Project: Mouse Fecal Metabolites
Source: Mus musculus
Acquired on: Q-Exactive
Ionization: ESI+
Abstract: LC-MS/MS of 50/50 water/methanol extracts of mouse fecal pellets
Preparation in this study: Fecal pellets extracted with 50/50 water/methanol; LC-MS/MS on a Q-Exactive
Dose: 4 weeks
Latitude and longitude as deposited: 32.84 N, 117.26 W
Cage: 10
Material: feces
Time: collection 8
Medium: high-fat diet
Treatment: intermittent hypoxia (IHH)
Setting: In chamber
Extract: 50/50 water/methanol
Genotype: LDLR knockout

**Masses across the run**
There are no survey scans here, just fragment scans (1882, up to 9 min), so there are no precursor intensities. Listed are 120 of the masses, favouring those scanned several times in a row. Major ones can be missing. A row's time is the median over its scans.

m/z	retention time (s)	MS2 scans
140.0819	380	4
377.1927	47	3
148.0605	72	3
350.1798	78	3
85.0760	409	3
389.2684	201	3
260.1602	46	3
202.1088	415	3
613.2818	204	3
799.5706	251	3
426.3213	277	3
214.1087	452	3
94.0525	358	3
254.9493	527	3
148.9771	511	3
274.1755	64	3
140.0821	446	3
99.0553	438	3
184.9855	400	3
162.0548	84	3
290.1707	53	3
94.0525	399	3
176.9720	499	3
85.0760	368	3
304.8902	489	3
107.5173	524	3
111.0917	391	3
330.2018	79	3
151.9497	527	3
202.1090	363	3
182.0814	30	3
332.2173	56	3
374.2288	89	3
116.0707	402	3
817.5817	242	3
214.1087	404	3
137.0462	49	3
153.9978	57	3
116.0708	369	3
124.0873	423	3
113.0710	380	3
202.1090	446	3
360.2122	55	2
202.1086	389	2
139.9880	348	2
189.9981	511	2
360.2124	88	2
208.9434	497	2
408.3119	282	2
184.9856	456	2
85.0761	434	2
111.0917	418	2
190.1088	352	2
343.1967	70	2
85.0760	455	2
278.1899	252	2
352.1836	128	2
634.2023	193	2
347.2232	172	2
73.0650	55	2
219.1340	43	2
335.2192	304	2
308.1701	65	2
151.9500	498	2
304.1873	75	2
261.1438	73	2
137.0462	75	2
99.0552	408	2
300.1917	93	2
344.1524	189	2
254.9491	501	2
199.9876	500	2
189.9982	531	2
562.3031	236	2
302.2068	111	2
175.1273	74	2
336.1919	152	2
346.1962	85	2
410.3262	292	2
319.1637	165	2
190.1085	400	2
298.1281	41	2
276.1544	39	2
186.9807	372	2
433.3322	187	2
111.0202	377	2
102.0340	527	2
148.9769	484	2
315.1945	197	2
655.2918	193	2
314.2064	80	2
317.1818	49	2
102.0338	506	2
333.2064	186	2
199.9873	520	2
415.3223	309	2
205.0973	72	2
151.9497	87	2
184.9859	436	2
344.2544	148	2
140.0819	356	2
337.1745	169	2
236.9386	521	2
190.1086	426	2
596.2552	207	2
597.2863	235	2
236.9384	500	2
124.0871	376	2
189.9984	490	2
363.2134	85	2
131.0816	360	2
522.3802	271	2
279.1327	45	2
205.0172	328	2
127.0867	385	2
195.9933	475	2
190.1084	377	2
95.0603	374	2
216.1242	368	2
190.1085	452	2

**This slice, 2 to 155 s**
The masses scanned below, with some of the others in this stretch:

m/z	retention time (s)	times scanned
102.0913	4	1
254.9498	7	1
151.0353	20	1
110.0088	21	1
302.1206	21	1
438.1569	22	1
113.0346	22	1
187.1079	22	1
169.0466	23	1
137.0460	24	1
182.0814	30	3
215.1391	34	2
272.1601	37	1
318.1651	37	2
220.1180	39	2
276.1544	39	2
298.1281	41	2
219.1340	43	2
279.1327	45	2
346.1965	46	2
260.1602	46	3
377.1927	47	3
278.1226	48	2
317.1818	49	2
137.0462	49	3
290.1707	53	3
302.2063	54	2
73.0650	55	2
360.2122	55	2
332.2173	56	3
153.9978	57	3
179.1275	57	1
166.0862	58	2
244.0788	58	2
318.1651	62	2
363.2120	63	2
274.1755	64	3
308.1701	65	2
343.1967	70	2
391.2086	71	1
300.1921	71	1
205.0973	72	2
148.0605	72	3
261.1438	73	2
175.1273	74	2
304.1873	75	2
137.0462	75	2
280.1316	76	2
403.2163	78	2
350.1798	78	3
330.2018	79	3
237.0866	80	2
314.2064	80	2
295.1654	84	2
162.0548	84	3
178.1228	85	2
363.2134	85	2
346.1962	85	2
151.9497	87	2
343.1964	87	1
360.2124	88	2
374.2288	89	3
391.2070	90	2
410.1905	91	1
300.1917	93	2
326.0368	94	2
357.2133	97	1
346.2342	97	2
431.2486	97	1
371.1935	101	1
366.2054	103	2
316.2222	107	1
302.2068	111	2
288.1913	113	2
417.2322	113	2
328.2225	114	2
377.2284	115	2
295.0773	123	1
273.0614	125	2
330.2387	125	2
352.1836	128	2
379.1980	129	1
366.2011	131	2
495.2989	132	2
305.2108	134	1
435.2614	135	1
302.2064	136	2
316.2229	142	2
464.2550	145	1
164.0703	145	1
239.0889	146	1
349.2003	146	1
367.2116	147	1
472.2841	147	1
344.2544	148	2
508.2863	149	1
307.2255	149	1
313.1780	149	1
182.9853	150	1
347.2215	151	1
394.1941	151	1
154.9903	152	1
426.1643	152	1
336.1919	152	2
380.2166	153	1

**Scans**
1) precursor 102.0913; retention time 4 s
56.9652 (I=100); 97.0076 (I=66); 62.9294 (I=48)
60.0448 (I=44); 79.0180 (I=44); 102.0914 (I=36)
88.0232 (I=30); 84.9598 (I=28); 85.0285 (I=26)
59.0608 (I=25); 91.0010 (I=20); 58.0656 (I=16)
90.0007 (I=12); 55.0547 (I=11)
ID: The ion is C5H12NO+. Some main peaks are unassigned, so the spectrum may be mixed.

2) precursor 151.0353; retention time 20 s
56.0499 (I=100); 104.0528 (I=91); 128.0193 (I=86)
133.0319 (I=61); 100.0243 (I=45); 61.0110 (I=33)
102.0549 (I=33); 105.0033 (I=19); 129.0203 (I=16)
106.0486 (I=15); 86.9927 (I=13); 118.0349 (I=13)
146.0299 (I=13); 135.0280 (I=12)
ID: Unknown.

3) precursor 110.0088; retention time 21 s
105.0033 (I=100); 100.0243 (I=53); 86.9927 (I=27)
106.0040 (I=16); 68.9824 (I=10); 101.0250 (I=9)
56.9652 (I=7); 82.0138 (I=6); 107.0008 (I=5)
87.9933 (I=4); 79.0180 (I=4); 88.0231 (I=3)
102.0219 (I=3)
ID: Reads as magnesium adduct ion (MgC3H4NO2+). Confidence 0.96.

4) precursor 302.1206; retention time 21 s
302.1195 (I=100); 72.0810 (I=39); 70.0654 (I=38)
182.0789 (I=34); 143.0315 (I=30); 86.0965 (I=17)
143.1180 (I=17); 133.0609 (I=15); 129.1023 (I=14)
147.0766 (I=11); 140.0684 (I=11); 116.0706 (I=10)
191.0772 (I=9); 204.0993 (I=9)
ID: C11H21NNaO7+; most likely C11H21NO7 as [M+Na]+. No structure assigned. Confidence 0.83. Class: Carboxylic acids and derivatives. This ion alone may not settle the call.
Peak assignments:
70.0654: C4H8N+
72.0810: C4H10N+
86.0965: C5H12N+
116.0706: C5H10NO2+ (C6H11NaO5 lost)
140.0684: C5H11NNaO2+ (C6H10O5 lost)
143.0315: C4H8NaO4+ (C7H13NO3 lost)
182.0789: C7H13NNaO3+ (C4H8O4 lost)
302.1195: precursor

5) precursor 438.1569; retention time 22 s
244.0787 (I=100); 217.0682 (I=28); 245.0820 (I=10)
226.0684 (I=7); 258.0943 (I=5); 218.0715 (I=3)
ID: Formula candidates: C21H28NO7S+ 0.20.

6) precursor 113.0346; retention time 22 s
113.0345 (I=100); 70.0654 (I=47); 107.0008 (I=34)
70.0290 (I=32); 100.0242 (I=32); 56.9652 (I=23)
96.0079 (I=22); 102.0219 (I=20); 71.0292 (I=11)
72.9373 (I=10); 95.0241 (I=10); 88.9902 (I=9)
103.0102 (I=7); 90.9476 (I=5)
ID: The ion is C4H5N2O2+.

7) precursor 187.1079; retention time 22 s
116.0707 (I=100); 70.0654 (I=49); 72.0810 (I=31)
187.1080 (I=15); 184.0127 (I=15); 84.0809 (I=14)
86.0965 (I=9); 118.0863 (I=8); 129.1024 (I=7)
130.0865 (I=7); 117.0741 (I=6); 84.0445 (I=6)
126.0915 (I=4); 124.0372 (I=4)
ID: [M+H]+ of C8H14N2O3; probably Alanyl-proline, CC(N)C(=O)N1CCCC1C(=O)O or a near isomer. Confidence 0.73. Class: Carboxylic acids and derivatives.
Peak assignments:
70.0654: C4H8N+ (C4H7NO3 lost)
72.0810: C4H10N+ (C4H5NO3 lost)
84.0445: C4H6NO+ (C4H9NO2 lost)
84.0809: C5H10N+ (C3H5NO3 lost)
86.0965: C5H12N+ (C3H3NO3 lost)
116.0707: C5H10NO2+ (C3H5NO lost)
118.0863: C5H12NO2+ (C3H3NO lost)
126.0915: C7H12NO+ (CH3NO2 lost)
129.1024: C6H13N2O+ (C2H2O2 lost)
130.0865: C6H12NO2+ (C2H3NO lost)
187.1080: precursor

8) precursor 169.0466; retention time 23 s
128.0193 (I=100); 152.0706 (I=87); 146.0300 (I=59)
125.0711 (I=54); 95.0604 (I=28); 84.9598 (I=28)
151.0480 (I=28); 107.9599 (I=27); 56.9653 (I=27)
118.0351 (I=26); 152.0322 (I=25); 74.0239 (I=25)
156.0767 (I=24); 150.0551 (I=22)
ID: Fragments with one fitting formula: 95.0604 C5H7N2+.

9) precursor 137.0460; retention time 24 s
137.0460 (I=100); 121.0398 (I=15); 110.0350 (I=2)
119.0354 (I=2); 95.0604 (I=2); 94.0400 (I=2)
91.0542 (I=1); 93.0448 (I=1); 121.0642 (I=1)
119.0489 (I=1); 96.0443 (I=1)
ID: C5H5N4O+; most likely C5H4N4O as [M+H]+. No structure assigned.

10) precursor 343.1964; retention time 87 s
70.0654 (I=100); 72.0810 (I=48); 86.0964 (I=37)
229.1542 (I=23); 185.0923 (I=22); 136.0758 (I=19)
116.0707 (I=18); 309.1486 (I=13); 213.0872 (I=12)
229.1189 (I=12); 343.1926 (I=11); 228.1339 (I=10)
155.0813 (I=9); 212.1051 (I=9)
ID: C15H27N4O5+; most likely C15H26N4O5 as [M+H]+. No structure assigned. Confidence 0.99.
Peak assignments:
70.0654: C4H8N+
72.0810: C4H10N+
86.0964: C5H12N+
116.0707: C5H10NO2+
136.0758: C8H10NO+
155.0813: C7H11N2O2+ (C8H16N2O3 lost)
185.0923: C8H13N2O3+ (C7H14N2O2 lost)
213.0872: C9H13N2O4+ (C6H14N2O lost)
228.1339: C10H18N3O3+ (C5H9NO2 lost)
229.1189: C10H17N2O4+ (C5H10N2O lost)
229.1542: C11H21N2O3+ (C4H6N2O2 lost)

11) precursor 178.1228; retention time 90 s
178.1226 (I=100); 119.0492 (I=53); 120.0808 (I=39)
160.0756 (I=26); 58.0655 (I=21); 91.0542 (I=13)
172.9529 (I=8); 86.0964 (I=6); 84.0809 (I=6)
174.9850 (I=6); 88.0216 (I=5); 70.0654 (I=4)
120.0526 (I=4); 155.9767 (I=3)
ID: The ion is C11H16NO+. Confidence 0.98.
Peak assignments:
58.0655: C3H8N+ (C8H8O lost)
70.0654: C4H8N+ (C7H8O lost)
84.0809: C5H10N+ (C6H6O lost)
86.0964: C5H12N+ (C6H4O lost)
91.0542: C7H7+ (C4H9NO lost)
119.0492: C8H7O+ (C3H9N lost)
120.0808: C8H10N+ (C3H6O lost)
178.1226: precursor
Chance of each structure for C11H16NO [M]+:
trimethyl(phenacyl)azanium, C[N+](C)(C)CC(=O)c1ccccc1: 0.39
something else: 0.61

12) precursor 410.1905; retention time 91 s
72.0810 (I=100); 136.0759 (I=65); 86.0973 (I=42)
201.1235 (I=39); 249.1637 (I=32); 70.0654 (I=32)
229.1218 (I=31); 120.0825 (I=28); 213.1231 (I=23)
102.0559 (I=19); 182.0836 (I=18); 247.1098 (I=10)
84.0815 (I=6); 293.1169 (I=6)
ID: C19H28N3O7+; most likely C19H27N3O7 as [M+H]+. No structure assigned. Confidence 0.99. Class: Polypeptides.
Peak assignments:
70.0654: C4H8N+
72.0810: C4H10N+
84.0815: C5H10N+
86.0973: C5H12N+
102.0559: C4H8NO2+
136.0759: C8H10NO+
182.0836: C12H10N2+•
201.1235: C9H17N2O3+
213.1231: C10H17N2O3+ (C9H11NO4 lost)
229.1218: C15H17O2+ (C4H11N3O5 lost)
Chance of each structure for C19H27N3O7 [M+H]+:
Val-Glu-Tyr, CC(C)C(N)C(=O)NC(CCC(=O)O)C(=O)NC(Cc1ccc(O)cc1)C(=O)O: 0.48
Glu-Val-Tyr, CC(C)C(NC(=O)C(N)CCC(=O)O)C(=O)NC(Cc1ccc(O)cc1)C(=O)O: 0.08
something else: 0.44

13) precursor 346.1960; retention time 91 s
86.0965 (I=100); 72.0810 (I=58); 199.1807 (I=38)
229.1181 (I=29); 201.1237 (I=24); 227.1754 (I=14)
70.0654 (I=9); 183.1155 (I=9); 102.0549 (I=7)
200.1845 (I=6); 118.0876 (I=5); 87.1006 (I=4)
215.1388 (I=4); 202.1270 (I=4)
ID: C15H28N3O6+; most likely C15H27N3O6 as [M+H]+. No structure assigned. Confidence 0.97.
Peak assignments:
70.0654: C4H8N+
72.0810: C4H10N+
86.0965: C5H12N+
102.0549: C4H8NO2+
183.1155: C14H15+
199.1807: C11H23N2O+ (C4H5NO5 lost)
201.1237: C9H17N2O3+ (C6H11NO3 lost)
215.1388: C10H19N2O3+ (C5H9NO3 lost)
227.1754: C12H23N2O2+ (C3H5NO4 lost)
229.1181: C10H17N2O4+ (C5H11NO2 lost)

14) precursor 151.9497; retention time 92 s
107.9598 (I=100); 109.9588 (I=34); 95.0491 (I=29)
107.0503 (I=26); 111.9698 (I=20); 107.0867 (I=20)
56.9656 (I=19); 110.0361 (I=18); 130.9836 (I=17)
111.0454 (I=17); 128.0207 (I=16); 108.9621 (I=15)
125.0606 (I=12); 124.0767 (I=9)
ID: Likely inorganic or metal-containing ion. Confidence 0.80.

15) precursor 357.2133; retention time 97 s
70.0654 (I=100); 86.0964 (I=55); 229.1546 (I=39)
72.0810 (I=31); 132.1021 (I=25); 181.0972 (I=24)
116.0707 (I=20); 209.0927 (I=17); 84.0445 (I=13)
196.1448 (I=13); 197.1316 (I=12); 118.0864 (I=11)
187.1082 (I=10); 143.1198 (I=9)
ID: C16H29N4O5+; most likely C16H28N4O5 as [M+H]+. No structure assigned. Confidence 1.00. Class: Carboxylic acids and derivatives.
Peak assignments:
70.0654: C4H8N+
72.0810: C4H10N+
84.0445: C4H6NO+
86.0964: C5H12N+
116.0707: C5H10NO2+
118.0864: C5H12NO2+
132.1021: C6H14NO2+
181.0972: C9H13N2O2+ (C7H16N2O3 lost)
187.1082: C8H15N2O3+ (C8H14N2O2 lost)
196.1448: C10H18N3O+ (C6H11NO4 lost)
209.0927: C10H13N2O3+ (C6H16N2O2 lost)
229.1546: C11H21N2O3+ (C5H8N2O2 lost)
Chance of each structure for C16H28N4O5 [M+H]+:
Gln-Leu-Pro, CC(C)CC(NC(=O)C(N)CCC(N)=O)C(=O)N1CCCC1C(=O)O: 0.12
Gln-Ile-Pro, CCC(C)C(NC(=O)C(N)CCC(N)=O)C(=O)N1CCCC1C(=O)O: 0.08
something else: 0.80

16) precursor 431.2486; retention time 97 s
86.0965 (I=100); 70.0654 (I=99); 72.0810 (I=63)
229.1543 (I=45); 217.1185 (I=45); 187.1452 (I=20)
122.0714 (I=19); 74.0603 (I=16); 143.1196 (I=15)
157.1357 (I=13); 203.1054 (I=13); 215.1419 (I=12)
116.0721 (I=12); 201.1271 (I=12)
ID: C19H35N4O7+; most likely C19H34N4O7 as [M+H]+. No structure assigned. Confidence 0.90.
Peak assignments:
70.0654: C4H8N+
72.0810: C4H10N+
74.0603: C3H8NO+
86.0965: C5H12N+
122.0714: C6H8N3+
187.1452: C9H19N2O2+
201.1271: C14H17O+
217.1185: C9H17N2O4+
229.1543: C11H21N2O3+

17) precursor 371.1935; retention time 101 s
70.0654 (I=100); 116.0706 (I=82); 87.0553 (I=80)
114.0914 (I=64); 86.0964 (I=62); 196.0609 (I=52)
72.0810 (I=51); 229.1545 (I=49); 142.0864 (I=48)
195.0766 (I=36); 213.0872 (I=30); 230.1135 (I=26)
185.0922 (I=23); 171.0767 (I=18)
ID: C16H27N4O6+; most likely C16H26N4O6 as [M+H]+. No structure assigned. Confidence 0.99.
Peak assignments:
70.0654: C4H8N+
72.0810: C4H10N+
86.0964: C5H12N+
87.0553: C3H7N2O+
114.0914: C6H12NO+
116.0706: C5H10NO2+
142.0864: C7H12NO2+
171.0767: C7H11N2O3+
185.0922: C8H13N2O3+ (C8H14N2O3 lost)
195.0766: C9H11N2O3+ (C7H16N2O3 lost)
196.0609: C9H10NO4+ (C7H17N3O2 lost)
213.0872: C9H13N2O4+ (C7H14N2O2 lost)
229.1545: C11H21N2O3+ (C5H6N2O3 lost)
230.1135: C9H16N3O4+ (C7H11NO2 lost)
Chance of each structure for C16H26N4O6 [M+H]+:
CC(=O)NC(C(=O)NC(CC(N)=O)C(=O)N1CCCC1C(=O)O)C(C)C (in silico): 0.10
something else: 0.90

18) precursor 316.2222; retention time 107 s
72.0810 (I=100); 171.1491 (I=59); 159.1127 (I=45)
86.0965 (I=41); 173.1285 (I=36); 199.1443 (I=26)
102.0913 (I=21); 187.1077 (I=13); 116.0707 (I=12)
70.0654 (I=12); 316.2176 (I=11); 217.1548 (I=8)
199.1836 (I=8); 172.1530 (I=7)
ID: C15H30N3O4+; most likely C15H29N3O4 as [M+H]+. No structure assigned. Confidence 0.97.
Peak assignments:
70.0654: C4H8N+
72.0810: C4H10N+
86.0965: C5H12N+
102.0913: C5H12NO+
116.0707: C5H10NO2+
159.1127: C7H15N2O2+ (C8H15NO2 lost)
171.1491: C9H19N2O+ (C6H11NO3 lost)
173.1285: C8H17N2O2+ (C7H13NO2 lost)
187.1077: C8H15N2O3+ (C7H15NO lost)
199.1443: C10H19N2O2+ (C5H11NO2 lost)
217.1548: C10H21N2O3+ (C5H9NO lost)
Chance of each structure for C15H29N3O4 [M+H]+:
CC(C)C(N)C(=O)NC(C(=O)NC(C(=O)O)C(C)C)C(C)C: 0.23
something else: 0.77

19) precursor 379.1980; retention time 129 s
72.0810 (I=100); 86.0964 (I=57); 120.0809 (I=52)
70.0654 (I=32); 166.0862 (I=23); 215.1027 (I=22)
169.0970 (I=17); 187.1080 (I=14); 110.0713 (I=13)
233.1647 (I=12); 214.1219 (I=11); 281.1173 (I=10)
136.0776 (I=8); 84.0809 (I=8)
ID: [M+H]+ of C18H26N4O5; a weak lead is Val-Asn-Phe, CC(C)C(N)C(=O)NC(CC(N)=O)C(=O)NC(Cc1ccccc1)C(=O)O or something close to it. Confidence 0.60.
Peak assignments:
70.0654: C4H8N+
72.0810: C4H10N+
84.0809: C5H10N+
86.0964: C5H12N+
110.0713: C5H8N3+
120.0809: C8H10N+
166.0862: C9H12NO2+
169.0970: C8H13N2O2+
187.1080: C8H15N2O3+ (C10H12N2O2 lost)
214.1219: C14H16NO+ (C4H11N3O4 lost)
215.1027: C9H15N2O4+ (C9H12N2O lost)
233.1647: C14H21N2O+ (C4H6N2O4 lost)

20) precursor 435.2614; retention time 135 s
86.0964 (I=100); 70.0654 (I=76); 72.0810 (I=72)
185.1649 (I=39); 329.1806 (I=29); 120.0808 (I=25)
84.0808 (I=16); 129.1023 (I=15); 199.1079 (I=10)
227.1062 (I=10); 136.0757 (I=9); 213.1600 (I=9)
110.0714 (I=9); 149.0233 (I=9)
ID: Fragments with one fitting formula: 120.0808 C8H10N+, 86.0964 C5H12N+, 84.0808 C5H10N+, 72.0810 C4H10N+, 70.0654 C4H8N+. Commonly read as 120.0808 (phenylalanine immonium), 86.0964 (leucine or isoleucine immonium), 84.0808 (lysine or pipecolate immonium), though other structures fit.

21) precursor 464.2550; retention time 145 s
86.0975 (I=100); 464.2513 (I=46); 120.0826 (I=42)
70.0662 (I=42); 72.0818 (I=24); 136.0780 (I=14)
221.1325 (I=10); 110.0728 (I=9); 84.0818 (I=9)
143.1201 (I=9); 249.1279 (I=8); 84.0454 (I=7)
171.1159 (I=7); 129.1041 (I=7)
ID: Fragments with one fitting formula: 86.0975 C5H12N+, 84.0818 C5H10N+, 84.0454 C4H6NO+, 72.0818 C4H10N+, 70.0662 C4H8N+. Commonly read as 86.0975 (leucine or isoleucine immonium), 70.0662 (proline immonium), though other structures fit.

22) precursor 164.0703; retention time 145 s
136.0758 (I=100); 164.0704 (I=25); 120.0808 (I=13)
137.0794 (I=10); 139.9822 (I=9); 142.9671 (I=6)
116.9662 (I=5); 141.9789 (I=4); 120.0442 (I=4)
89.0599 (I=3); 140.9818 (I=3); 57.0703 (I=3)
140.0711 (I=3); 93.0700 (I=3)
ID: [M+H-H2O]+ of C9H11NO3; a weak lead is Tyrosine, NC(Cc1ccc(O)cc1)C(=O)O or something close to it. Confidence 0.57.
Peak assignments:
120.0808: C8H10N+ (CO2 lost)
136.0758: C8H10NO+ (CO lost)
164.0704: precursor
Chance of each structure for C9H11NO3 [M+H-H2O]+:
Tyrosine, NC(Cc1ccc(O)cc1)C(=O)O: 0.07
3-Hydroxyphenylalanine, NC(Cc1cccc(O)c1)C(=O)O: 0.03
something else: 0.90

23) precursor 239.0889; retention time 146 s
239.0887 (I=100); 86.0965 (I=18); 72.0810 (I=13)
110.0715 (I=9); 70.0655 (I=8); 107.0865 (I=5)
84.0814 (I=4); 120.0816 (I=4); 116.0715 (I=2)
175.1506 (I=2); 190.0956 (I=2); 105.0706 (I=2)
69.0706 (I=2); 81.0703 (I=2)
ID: Fragments with one fitting formula: 107.0865 C8H11+, 86.0965 C5H12N+, 81.0703 C6H9+, 72.0810 C4H10N+, 70.0655 C4H8N+, 69.0706 C5H9+. Commonly read as 86.0965 (leucine or isoleucine immonium), 70.0655 (proline immonium), though other structures fit.

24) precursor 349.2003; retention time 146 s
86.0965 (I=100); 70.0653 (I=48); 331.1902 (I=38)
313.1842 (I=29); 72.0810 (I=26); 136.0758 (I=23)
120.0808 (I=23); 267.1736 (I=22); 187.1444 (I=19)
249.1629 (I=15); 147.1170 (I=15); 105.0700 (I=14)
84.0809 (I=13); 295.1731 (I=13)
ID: Neutral losses: H2O to 331.1902. Fragments with one fitting formula: 147.1170 C11H15+, 120.0808 C8H10N+, 105.0700 C8H9+, 86.0965 C5H12N+, 84.0809 C5H10N+, 72.0810 C4H10N+, 70.0653 C4H8N+. Commonly read as 120.0808 (phenylalanine immonium), 86.0965 (leucine or isoleucine immonium), 70.0653 (proline immonium), though other structures fit.

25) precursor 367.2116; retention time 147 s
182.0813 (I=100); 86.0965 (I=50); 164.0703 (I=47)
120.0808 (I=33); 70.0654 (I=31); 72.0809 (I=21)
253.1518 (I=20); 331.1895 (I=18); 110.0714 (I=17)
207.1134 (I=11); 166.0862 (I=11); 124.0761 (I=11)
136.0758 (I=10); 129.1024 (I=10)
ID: Neutral losses: 2 H2O to 331.1895. Fragments with one fitting formula: 120.0808 C8H10N+, 86.0965 C5H12N+, 72.0809 C4H10N+, 70.0654 C4H8N+. Commonly read as 120.0808 (phenylalanine immonium), 86.0965 (leucine or isoleucine immonium), 70.0654 (proline immonium), though other structures fit.

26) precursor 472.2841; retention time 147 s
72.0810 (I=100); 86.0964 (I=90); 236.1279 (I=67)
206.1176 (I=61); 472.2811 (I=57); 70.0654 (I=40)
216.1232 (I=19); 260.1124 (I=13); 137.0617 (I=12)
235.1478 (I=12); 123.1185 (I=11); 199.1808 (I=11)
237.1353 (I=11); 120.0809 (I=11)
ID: Formula candidates: C23H42N3O5S+ 0.12. Fragments with one fitting formula: 120.0809 C8H10N+, 86.0964 C5H12N+, 72.0810 C4H10N+, 70.0654 C4H8N+. Commonly read as 86.0964 (leucine or isoleucine immonium), 70.0654 (proline immonium), though other structures fit.

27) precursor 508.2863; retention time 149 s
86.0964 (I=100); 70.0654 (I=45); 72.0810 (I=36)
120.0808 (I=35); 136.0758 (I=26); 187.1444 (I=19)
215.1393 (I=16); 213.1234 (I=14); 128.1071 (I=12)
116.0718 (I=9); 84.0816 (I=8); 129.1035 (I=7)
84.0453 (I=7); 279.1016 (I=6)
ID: Fragments with one fitting formula: 120.0808 C8H10N+, 116.0718 C5H10NO2+, 86.0964 C5H12N+, 84.0816 C5H10N+, 84.0453 C4H6NO+, 72.0810 C4H10N+, 70.0654 C4H8N+. Commonly read as 120.0808 (phenylalanine immonium), 86.0964 (leucine or isoleucine immonium), 70.0654 (proline immonium), though other structures fit.

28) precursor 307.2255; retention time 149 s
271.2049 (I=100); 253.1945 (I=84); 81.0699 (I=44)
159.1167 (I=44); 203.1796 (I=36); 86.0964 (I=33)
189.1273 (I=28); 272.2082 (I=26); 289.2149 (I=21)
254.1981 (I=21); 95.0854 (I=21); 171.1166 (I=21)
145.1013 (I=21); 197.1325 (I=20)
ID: Neutral losses: H2O to 289.2149, 2 H2O to 271.2049, 3 H2O to 253.1945. Fragments with one fitting formula: 159.1167 C12H15+, 145.1013 C11H13+, 95.0854 C7H11+, 86.0964 C5H12N+, 81.0699 C6H9+. Commonly read as 86.0964 (leucine or isoleucine immonium), though other structures fit.

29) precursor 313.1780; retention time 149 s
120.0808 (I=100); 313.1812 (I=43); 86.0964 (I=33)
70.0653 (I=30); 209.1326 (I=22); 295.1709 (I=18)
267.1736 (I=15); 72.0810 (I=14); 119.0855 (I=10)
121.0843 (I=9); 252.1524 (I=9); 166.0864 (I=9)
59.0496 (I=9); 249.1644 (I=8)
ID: Neutral losses: CH2O2 to 267.1736. Fragments with one fitting formula: 120.0808 C8H10N+, 119.0855 C9H11+, 86.0964 C5H12N+, 72.0810 C4H10N+, 70.0653 C4H8N+, 59.0496 C3H7O+. Commonly read as 120.0808 (phenylalanine immonium), 86.0964 (leucine or isoleucine immonium), 70.0653 (proline immonium), though other structures fit.

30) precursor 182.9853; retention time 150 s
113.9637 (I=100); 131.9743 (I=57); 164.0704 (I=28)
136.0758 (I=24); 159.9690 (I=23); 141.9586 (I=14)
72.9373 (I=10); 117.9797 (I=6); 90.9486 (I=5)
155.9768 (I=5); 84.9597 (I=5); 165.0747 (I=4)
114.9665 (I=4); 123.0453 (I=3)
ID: Likely inorganic or metal-containing ion. Confidence 0.80.

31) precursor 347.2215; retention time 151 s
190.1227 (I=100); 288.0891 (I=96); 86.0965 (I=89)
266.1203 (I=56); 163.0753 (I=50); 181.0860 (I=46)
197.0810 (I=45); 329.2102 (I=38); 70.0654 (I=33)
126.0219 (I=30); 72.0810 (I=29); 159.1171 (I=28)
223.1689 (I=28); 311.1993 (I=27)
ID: Neutral losses: H2O to 329.2102, 2 H2O to 311.1993. Fragments with one fitting formula: 159.1171 C12H15+, 86.0965 C5H12N+, 72.0810 C4H10N+, 70.0654 C4H8N+. Commonly read as 86.0965 (leucine or isoleucine immonium), 70.0654 (proline immonium), though other structures fit.

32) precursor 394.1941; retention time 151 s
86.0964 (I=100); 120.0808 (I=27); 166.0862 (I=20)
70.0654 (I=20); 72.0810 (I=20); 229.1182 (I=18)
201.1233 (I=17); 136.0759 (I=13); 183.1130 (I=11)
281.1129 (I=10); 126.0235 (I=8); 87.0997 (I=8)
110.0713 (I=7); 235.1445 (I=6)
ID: C19H28N3O6+; most likely C19H27N3O6 as [M+H]+. No structure assigned. Confidence 0.98.
Peak assignments:
70.0654: C4H8N+
72.0810: C4H10N+
86.0964: C5H12N+
110.0713: C5H8N3+
120.0808: C8H10N+
136.0759: C8H10NO+
166.0862: C9H12NO2+
183.1130: C9H15N2O2+
201.1233: C9H17N2O3+ (C10H11NO3 lost)
229.1182: C10H17N2O4+ (C9H11NO2 lost)
235.1445: C13H19N2O2+ (C6H9NO4 lost)
281.1129: C13H17N2O5+ (C6H11NO lost)
Chance of each structure for C19H27N3O6 [M+H]+:
Ile-Asp-Phe, CCC(C)C(N)C(=O)NC(CC(=O)O)C(=O)NC(Cc1ccccc1)C(=O)O: 0.20
Leu-Asp-Phe, CC(C)CC(N)C(=O)NC(CC(=O)O)C(=O)NC(Cc1ccccc1)C(=O)O: 0.11
something else: 0.69

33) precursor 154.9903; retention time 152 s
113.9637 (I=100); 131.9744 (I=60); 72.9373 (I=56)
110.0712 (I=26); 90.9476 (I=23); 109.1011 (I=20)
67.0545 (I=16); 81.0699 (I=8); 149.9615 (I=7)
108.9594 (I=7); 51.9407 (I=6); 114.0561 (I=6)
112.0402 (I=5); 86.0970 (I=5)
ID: Reads as iron adduct ion (FeC4H7N2O+). Confidence 0.95.

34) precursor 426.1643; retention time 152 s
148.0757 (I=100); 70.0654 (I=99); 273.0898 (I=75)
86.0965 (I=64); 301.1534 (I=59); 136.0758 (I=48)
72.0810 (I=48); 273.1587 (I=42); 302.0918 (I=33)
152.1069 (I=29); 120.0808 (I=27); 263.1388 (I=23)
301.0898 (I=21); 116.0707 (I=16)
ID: Fragments with one fitting formula: 120.0808 C8H10N+, 116.0707 C5H10NO2+, 86.0965 C5H12N+, 72.0810 C4H10N+, 70.0654 C4H8N+. Commonly read as 120.0808 (phenylalanine immonium), 86.0965 (leucine or isoleucine immonium), 70.0654 (proline immonium), though other structures fit.

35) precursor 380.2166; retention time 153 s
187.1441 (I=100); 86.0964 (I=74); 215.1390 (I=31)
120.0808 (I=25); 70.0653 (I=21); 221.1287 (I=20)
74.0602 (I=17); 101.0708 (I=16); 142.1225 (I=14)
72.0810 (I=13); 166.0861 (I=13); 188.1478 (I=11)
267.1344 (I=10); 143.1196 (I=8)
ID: [M+H]+ of C19H29N3O5; a weak lead is Thr-Ile-Phe, CCC(C)C(NC(=O)C(N)C(C)O)C(=O)NC(Cc1ccccc1)C(=O)O or something close to it. Confidence 0.52. Class: Polypeptides.
Peak assignments:
70.0653: C4H8N+
72.0810: C4H10N+
74.0602: C3H8NO+
86.0964: C5H12N+
101.0708: C4H9N2O+
120.0808: C8H10N+
142.1225: C8H16NO+
166.0861: C9H12NO2+
187.1441: C9H19N2O2+ (C10H11NO3 lost)
215.1390: C10H19N2O3+ (C9H11NO2 lost)
221.1287: C12H17N2O2+ (C7H13NO3 lost)
267.1344: C13H19N2O4+ (C6H11NO lost)

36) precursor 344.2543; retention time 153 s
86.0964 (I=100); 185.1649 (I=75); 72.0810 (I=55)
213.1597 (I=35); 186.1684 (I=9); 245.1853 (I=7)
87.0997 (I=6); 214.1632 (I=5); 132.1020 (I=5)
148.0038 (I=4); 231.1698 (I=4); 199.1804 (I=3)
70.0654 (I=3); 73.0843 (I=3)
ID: C17H34N3O4+; most likely C17H33N3O4 as [M+H]+. No structure assigned. Confidence 0.99. Class: Polypeptides.
Peak assignments:
72.0810: C4H10N+
86.0964: C5H12N+
132.1020: C6H14NO2+
185.1649: C10H21N2O+ (C7H13NO3 lost)
213.1597: C11H21N2O2+ (C6H13NO2 lost)
231.1698: C11H23N2O3+ (C6H11NO lost)
245.1853: C12H25N2O3+ (C5H9NO lost)
Chance of each structure for C17H33N3O4 [M+H]+:
Val-Ile-Ile, CCC(C)C(NC(=O)C(NC(=O)C(N)C(C)C)C(C)CC)C(=O)O: 0.06
Val-Ile-Leu, CCC(C)C(NC(=O)C(N)C(C)C)C(=O)NC(CC(C)C)C(=O)O: 0.04
Val-Leu-Ile, CCC(C)C(NC(=O)C(CC(C)C)NC(=O)C(N)C(C)C)C(=O)O: 0.03
something else: 0.87

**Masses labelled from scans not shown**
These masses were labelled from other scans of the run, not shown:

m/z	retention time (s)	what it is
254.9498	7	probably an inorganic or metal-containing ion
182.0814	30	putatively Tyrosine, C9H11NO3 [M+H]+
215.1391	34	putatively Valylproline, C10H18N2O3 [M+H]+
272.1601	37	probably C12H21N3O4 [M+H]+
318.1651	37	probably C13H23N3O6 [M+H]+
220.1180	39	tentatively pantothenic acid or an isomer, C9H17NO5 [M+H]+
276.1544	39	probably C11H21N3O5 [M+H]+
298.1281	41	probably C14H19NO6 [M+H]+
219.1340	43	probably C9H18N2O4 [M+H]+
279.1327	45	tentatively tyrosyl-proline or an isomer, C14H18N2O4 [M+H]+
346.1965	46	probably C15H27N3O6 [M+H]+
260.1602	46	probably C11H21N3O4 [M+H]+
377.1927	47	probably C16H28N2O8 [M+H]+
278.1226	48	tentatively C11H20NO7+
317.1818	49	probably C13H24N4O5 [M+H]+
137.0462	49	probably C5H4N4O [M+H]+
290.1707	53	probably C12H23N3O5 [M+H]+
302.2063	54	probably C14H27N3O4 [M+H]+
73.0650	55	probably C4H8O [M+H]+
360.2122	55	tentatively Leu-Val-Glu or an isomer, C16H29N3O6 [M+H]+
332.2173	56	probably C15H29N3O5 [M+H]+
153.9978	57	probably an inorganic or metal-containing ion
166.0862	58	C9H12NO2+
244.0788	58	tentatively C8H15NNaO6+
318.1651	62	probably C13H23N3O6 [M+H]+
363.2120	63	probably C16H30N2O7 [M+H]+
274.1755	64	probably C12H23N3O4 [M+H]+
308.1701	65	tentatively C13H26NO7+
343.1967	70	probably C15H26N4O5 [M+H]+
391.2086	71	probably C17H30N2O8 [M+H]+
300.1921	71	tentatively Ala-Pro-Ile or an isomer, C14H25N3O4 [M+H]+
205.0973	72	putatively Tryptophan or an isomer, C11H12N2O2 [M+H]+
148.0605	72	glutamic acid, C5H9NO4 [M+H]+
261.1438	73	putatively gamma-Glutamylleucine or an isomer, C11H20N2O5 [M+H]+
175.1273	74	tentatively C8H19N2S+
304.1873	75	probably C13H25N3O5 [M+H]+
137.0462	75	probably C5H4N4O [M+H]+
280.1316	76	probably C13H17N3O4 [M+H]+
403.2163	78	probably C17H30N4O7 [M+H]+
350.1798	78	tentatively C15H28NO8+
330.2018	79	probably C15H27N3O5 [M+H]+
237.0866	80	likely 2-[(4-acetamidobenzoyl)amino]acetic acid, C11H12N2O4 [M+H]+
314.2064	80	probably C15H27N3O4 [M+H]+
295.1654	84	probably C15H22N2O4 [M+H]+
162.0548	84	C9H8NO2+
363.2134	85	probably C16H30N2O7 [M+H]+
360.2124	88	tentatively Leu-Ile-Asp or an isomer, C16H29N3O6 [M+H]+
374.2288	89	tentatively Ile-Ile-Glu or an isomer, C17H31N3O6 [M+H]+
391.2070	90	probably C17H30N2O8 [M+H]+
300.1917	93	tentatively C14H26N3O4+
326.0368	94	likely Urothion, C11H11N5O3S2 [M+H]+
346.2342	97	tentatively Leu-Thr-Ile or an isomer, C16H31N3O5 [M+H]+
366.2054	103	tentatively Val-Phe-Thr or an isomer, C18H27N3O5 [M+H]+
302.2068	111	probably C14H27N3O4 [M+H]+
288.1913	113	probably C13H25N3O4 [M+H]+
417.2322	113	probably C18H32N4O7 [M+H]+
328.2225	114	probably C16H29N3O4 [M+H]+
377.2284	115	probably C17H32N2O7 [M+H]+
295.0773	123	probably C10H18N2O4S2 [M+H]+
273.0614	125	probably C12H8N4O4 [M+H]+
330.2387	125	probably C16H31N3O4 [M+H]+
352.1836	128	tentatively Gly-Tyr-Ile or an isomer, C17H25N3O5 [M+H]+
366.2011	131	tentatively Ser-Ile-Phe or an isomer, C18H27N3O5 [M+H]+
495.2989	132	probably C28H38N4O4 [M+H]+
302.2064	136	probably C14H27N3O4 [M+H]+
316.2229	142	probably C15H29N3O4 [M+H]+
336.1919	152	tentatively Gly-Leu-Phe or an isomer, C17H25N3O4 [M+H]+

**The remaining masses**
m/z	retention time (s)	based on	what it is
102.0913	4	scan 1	probably C5H12NO+ (the spectrum may be mixed)
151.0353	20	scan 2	unlabelled
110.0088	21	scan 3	probably a magnesium adduct ion
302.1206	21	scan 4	probably C11H21NO7 [M+Na]+
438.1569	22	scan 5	unlabelled
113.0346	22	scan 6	probably C4H5N2O2+
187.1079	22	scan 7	likely Alanyl-proline or an isomer, C8H14N2O3 [M+H]+
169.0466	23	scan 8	unlabelled
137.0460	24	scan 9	probably C5H4N4O [M+H]+
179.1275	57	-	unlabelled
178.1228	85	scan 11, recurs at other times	C11H16NO+ (perhaps background, or a peak's tail)
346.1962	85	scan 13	probably C15H27N3O6 [M+H]+
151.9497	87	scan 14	probably an inorganic or metal-containing ion
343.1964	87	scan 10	probably C15H26N4O5 [M+H]+
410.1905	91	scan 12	probably C19H27N3O7 [M+H]+
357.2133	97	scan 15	probably C16H28N4O5 [M+H]+
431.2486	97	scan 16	probably C19H34N4O7 [M+H]+
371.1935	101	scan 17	probably C16H26N4O6 [M+H]+
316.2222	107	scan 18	probably C15H29N3O4 [M+H]+
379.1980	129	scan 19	tentatively Val-Asn-Phe or an isomer, C18H26N4O5 [M+H]+
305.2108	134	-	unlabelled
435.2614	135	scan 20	unlabelled
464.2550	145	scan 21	unlabelled
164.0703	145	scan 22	tentatively Tyrosine or an isomer, C9H11NO3 [M+H-H2O]+
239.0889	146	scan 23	unlabelled
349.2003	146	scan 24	unlabelled
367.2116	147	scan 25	unlabelled
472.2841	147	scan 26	unlabelled
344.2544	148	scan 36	probably C17H33N3O4 [M+H]+
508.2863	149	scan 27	unlabelled
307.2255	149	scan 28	unlabelled
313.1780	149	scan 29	unlabelled
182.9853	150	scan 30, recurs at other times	probably an inorganic or metal-containing ion (perhaps background, or a peak's tail)
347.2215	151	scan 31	unlabelled
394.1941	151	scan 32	probably C19H27N3O6 [M+H]+
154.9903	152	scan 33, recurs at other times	probably an iron adduct ion (perhaps background, or a peak's tail)
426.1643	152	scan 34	unlabelled
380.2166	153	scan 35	tentatively Thr-Ile-Phe or an isomer, C19H29N3O5 [M+H]+